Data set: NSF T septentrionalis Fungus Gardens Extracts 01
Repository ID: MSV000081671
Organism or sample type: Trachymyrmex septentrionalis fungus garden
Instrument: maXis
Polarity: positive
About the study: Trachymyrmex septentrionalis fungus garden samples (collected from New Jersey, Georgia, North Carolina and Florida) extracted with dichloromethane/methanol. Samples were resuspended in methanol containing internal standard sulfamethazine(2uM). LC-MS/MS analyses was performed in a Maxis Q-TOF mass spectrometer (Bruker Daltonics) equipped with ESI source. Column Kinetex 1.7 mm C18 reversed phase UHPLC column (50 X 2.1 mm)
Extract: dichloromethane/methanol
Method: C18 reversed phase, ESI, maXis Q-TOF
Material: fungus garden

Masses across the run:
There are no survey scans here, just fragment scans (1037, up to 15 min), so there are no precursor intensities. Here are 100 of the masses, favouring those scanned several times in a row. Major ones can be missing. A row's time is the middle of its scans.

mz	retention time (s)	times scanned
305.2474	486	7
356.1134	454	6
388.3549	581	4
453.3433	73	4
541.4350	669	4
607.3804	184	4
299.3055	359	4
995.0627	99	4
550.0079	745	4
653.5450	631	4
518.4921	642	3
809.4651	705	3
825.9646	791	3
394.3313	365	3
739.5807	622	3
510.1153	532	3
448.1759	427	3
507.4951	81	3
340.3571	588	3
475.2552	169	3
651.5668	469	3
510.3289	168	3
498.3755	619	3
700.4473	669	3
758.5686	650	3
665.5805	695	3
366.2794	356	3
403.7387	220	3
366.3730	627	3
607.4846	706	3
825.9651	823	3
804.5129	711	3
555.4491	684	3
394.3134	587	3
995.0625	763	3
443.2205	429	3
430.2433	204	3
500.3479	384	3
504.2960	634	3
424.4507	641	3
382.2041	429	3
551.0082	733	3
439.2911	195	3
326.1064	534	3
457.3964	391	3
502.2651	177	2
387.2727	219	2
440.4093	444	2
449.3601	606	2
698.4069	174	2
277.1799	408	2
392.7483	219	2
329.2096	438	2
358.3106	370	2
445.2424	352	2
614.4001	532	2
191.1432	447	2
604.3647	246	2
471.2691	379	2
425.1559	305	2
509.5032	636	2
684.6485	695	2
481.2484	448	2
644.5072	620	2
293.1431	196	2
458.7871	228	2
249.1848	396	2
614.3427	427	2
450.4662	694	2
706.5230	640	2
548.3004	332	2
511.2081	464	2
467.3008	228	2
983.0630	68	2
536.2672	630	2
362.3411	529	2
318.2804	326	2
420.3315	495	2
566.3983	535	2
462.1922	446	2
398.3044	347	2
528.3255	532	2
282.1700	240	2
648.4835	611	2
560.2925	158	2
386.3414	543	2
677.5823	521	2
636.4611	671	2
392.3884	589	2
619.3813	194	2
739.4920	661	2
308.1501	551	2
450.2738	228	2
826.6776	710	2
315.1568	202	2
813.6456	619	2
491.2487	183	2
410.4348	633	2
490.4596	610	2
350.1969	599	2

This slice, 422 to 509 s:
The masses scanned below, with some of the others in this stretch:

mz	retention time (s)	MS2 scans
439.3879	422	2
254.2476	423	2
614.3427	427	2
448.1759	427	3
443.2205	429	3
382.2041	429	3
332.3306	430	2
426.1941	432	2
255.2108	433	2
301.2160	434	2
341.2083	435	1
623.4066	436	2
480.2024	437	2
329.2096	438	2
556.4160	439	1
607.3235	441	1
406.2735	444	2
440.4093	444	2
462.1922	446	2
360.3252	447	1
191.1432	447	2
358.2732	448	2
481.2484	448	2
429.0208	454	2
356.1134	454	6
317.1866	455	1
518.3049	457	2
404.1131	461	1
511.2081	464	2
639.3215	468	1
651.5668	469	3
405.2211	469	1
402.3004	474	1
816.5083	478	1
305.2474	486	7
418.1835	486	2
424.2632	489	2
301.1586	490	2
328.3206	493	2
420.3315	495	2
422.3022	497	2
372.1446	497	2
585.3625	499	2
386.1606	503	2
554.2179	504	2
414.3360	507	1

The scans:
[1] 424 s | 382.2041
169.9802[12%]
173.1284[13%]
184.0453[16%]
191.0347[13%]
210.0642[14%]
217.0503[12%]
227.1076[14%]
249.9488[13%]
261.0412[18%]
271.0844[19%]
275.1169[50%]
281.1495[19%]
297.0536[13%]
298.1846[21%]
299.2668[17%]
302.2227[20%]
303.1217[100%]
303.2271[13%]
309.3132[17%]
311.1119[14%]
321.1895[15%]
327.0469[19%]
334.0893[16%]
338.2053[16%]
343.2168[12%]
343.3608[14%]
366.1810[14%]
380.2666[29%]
Tentative composition C20H32NO4S+. This scan alone may not settle the call. Much of the strong signal is not assigned to this ion.

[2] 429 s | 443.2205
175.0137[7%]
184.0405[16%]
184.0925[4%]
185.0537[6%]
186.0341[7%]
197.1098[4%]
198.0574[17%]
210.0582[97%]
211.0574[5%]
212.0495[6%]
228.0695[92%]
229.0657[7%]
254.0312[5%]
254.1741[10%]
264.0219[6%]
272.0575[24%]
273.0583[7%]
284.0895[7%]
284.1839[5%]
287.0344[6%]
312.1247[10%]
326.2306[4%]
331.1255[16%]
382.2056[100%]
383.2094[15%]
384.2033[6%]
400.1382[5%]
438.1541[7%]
Formula candidates: C21H35N2O6S+ 0.18.

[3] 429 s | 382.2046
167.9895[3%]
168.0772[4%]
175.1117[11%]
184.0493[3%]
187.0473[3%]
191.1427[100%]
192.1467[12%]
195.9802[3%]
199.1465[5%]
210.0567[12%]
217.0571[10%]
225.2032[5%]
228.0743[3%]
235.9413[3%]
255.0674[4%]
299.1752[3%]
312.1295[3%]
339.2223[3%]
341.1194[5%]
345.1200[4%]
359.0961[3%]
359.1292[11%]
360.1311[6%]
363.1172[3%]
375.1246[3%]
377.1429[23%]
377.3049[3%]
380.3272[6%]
Tentative composition C20H32NO4S+.
Assigned peaks:
175.1117: C12H15O+
191.1427: C13H19O+
255.0674: C12H15O4S+

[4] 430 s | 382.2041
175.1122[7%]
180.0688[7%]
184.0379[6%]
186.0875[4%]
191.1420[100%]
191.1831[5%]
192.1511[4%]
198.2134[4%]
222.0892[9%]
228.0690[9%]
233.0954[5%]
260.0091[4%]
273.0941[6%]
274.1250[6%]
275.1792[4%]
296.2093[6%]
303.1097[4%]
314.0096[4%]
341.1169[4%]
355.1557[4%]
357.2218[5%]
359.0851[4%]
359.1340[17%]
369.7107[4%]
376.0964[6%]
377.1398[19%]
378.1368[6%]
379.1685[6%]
Tentative composition C20H32NO4S+.
Assigned peaks:
175.1122: C12H15O+
180.0688: C6H14NO3S+
191.1420: C13H19O+
228.0690: C10H14NO3S+

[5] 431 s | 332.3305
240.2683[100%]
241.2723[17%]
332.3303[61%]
Ion formula C23H42N+; adduct and structure open. Likely class: Benzene and substituted derivatives.
Assigned peaks:
240.2683: C16H34N+ loss of C7H8
332.3303: precursor

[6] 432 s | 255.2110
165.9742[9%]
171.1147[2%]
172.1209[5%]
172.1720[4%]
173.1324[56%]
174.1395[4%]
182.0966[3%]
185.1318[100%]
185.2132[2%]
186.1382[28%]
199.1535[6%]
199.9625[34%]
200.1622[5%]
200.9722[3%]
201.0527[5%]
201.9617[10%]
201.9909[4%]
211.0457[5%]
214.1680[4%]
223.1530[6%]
Tentative composition C19H27+. May be an in-source fragment.
Assigned peaks:
173.1324: C13H17+ loss of C6H10
185.1318: C14H17+ loss of C5H10

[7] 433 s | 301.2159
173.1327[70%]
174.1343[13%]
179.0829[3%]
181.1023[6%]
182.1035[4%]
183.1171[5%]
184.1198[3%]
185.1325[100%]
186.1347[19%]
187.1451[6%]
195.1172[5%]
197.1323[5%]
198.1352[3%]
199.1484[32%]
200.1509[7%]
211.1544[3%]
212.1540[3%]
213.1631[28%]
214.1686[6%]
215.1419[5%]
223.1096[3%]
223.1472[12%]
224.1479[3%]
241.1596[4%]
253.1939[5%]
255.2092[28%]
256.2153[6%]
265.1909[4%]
C20H29O2+; most likely C20H28O2 as [M+H]+. No structure assigned.
Assigned peaks:
173.1327: C13H17+
183.1171: C14H15+
185.1325: C14H17+
197.1323: C15H17+
199.1484: C15H19+
213.1631: C16H21+ loss of C4H8O2
215.1419: C15H19O+ loss of C5H10O
223.1472: C17H19+
253.1939: C19H25+ loss of CH4O2
Structure candidates for C20H28O2 [M+H]+, most likely first:
dehydroabietic acid, CC(C)c1ccc2c(c1)CCC1C(C)(C(=O)O)CCCC21C 12%
CC(C)c1ccc2c(c1)CC(O)C1C(C)(C=O)CCCC21C 4%
CC(C)c1ccc2c(c1)CCC1C2(C)CCC(O)C1(C)C=O 4%
not listed 80%

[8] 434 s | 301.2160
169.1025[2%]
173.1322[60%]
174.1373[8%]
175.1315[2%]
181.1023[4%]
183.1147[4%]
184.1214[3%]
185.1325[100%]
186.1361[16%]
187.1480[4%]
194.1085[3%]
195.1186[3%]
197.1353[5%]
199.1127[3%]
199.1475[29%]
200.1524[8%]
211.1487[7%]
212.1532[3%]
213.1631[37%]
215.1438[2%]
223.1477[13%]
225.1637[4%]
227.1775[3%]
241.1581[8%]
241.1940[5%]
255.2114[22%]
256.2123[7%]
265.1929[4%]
Ion formula C20H29O2+; adduct and structure open.
Assigned peaks:
173.1322: C13H17+
185.1325: C14H17+
187.1480: C14H19+
199.1475: C15H19+
211.1487: C16H19+ loss of C4H10O2
213.1631: C16H21+ loss of C4H8O2
223.1477: C17H19+
225.1637: C17H21+ loss of C3H8O2
241.1581: C17H21O+ loss of C3H8O
241.1940: C18H25+ loss of C2H4O2
255.2114: C19H27+ loss of CH2O2

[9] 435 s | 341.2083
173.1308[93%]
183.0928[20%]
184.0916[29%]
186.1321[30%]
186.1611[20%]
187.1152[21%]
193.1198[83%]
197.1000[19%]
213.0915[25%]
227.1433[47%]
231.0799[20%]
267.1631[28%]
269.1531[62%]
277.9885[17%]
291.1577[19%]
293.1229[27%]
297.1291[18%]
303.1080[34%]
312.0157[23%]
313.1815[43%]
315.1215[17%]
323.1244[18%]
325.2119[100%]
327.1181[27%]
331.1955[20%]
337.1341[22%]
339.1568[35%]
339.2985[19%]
Tentative composition C20H30NaO3+. Much of the strong signal is not assigned to this ion.

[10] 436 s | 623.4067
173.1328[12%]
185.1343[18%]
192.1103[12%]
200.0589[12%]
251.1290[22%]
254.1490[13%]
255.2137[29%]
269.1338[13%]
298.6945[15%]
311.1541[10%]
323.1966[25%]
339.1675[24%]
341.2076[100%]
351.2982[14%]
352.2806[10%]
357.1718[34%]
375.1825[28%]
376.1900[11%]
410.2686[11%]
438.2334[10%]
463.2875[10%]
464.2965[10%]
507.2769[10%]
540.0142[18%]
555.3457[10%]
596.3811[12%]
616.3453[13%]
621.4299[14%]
Elutes with scan 7, and together they fit one molecule, C20H28O2, as [M+H]+ there and [2M+Na]+ here. That would make the ion C40H56NaO4+.

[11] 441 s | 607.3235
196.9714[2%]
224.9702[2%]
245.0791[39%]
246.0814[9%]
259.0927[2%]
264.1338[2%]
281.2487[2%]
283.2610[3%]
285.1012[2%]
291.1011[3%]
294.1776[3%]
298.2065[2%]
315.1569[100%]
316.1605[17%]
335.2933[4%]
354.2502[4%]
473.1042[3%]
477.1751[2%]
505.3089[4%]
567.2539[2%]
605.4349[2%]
Ion formula C34H48NaO8+; adduct and structure open. Likely class: Benzene and substituted derivatives.
Assigned peaks:
245.0791: C12H14NaO4+
315.1569: C17H24NaO4+

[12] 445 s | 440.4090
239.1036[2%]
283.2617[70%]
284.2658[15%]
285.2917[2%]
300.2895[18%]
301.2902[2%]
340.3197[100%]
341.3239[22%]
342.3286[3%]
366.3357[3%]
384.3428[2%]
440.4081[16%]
C27H54NO3+; most likely C27H53NO3 as [M+H]+. No structure assigned. Likely class: Fatty Acyls.
Assigned peaks:
283.2617: C18H35O2+
300.2895: C18H38NO2+
340.3197: C21H42NO2+
440.4081: precursor
Structure candidates for C27H53NO3 [M+H]+, most likely first:
CCCCCCCCCCCCCCCC(=O)OCCN1C(C)(C)CC(O)CC1(C)C (in silico) 21%
not listed 79%

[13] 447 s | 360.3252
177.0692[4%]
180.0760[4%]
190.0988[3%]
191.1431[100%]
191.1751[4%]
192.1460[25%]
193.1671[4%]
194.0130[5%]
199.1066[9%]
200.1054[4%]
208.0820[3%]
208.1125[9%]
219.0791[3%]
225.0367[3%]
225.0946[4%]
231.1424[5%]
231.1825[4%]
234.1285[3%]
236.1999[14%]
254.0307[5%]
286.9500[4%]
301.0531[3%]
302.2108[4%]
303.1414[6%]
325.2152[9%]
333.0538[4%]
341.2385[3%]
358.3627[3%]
Tentative composition C24H42NO+.
Assigned peaks:
191.1431: C13H19O+
236.1999: C15H26NO+

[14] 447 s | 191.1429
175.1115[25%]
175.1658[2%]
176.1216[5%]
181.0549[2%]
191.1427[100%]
Ion formula C13H19O+; adduct and structure open.
Assigned peaks:
175.1115: C12H15O+ loss of CH4
191.1427: precursor

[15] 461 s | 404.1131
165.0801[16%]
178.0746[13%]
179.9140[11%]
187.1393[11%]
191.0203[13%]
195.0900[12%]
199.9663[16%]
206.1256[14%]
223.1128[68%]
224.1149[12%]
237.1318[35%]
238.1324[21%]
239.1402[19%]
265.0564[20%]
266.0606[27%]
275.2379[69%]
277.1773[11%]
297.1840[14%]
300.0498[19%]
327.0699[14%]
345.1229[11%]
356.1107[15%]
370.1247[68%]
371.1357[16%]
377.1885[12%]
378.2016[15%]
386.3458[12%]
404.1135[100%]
Mass differences fit H2S to 370.1247, CH4S to 356.1107.

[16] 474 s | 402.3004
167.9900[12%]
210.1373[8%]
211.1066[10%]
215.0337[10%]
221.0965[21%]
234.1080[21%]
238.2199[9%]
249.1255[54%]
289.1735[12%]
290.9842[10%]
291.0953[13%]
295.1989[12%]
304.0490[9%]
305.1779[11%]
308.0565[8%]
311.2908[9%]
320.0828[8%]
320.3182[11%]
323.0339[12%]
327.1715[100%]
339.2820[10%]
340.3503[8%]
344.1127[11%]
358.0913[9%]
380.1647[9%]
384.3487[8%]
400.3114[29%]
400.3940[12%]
Tentative composition C25H40NO3+. Much of the strong signal is not assigned to this ion.

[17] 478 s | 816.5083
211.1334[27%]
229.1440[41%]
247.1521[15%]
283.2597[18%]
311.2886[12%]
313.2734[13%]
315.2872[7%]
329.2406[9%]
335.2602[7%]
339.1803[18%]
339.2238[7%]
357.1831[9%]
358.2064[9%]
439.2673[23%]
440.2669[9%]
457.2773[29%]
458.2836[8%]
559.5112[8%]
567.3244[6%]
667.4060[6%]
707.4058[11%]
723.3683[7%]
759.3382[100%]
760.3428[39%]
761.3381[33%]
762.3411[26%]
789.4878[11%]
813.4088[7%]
Tentative composition C42H74NO14+. Much of the strong signal is not assigned to this ion.

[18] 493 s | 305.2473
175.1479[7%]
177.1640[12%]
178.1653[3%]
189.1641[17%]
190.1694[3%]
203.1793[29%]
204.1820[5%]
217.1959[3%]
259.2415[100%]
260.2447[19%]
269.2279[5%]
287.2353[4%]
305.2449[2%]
C20H33O2+; most likely C20H32O2 as [M+H]+. No structure assigned.
Assigned peaks:
175.1479: C13H19+
177.1640: C13H21+
189.1641: C14H21+
203.1793: C15H23+
259.2415: C19H31+ loss of CH2O2
287.2353: C20H31O+ loss of H2O
305.2449: precursor
Structure candidates for C20H32O2 [M+H]+, most likely first:
8(14)-Abietenic acid, CC(C)C1C=C2CCC3C(C)(C(=O)O)CCCC3(C)C2CC1 31%
Dihydroisopimaric acid, CCC1(C)CCC2C(=CCC3C(C)(C(=O)O)CCCC23C)C1 9%
C=CC(C)CCC1(C)C(C)CCC2C3(C)CCCC21OC3=O 3%
not listed 57%

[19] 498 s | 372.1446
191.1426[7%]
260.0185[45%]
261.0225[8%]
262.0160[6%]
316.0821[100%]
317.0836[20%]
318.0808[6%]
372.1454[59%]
C21H26NOS2+; most likely C21H25NOS2 as [M+H]+. No structure assigned. Likely class: Benzothiazoles.
Assigned peaks:
191.1426: C13H19O+
260.0185: C13H10NOS2+
316.0821: C17H18NOS2+ loss of C4H8
372.1454: precursor
Structure candidates for C21H25NOS2 [M+H]+, most likely first:
CC(C)(C)c1cc(Sc2nc3ccccc3s2)cc(C(C)(C)C)c1O (in silico) 19%
CC(C)(C)c1cc(Sc2nc3ccccc3s2)c(O)c(C(C)(C)C)c1 (in silico) 4%
not listed 77%

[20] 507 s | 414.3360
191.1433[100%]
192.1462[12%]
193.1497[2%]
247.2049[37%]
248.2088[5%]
C27H44NO2+; most likely C27H40O2 as [M+NH4]+. No structure assigned. Likely class: Benzene and substituted derivatives.
Assigned peaks:
191.1433: C13H19O+
247.2049: C17H27O+

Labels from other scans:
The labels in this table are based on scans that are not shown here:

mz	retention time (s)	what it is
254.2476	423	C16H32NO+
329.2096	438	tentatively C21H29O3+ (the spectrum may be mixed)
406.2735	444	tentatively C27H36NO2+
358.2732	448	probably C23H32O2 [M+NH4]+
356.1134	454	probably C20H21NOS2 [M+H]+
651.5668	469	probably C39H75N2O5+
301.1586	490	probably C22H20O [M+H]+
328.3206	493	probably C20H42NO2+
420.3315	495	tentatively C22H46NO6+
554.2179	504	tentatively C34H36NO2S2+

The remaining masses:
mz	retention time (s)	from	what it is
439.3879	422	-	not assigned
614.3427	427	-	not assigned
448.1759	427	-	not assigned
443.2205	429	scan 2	not assigned
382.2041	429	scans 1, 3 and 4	tentatively C20H32NO4S+ (the spectrum may be mixed)
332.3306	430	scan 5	C23H42N+
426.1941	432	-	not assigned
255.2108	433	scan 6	tentatively C19H27+
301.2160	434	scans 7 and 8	probably C20H28O2 [M+H]+
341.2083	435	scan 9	tentatively C20H30NaO3+ (the spectrum may be mixed)
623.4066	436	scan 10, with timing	probably [2M+Na]+ of the molecule that gives 301.2160 (C20H28O2)
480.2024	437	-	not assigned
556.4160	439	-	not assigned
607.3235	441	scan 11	C34H48NaO8+
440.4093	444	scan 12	probably C27H53NO3 [M+H]+
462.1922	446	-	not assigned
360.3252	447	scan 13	tentatively C24H42NO+
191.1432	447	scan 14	C13H19O+
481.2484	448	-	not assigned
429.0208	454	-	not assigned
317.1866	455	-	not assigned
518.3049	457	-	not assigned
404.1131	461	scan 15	not assigned
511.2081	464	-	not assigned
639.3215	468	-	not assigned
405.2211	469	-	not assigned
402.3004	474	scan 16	tentatively C25H40NO3+ (the spectrum may be mixed)
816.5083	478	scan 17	tentatively C42H74NO14+ (the spectrum may be mixed)
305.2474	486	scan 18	probably C20H32O2 [M+H]+
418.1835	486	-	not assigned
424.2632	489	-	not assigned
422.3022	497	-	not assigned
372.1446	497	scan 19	probably C21H25NOS2 [M+H]+
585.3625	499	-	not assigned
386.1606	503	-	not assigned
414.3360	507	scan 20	probably C27H40O2 [M+NH4]+

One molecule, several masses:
- At 434 s, 2 masses probably come from one molecule, C20H28O2: 301.2160 [M+H]+ and 623.4066 [2M+Na]+.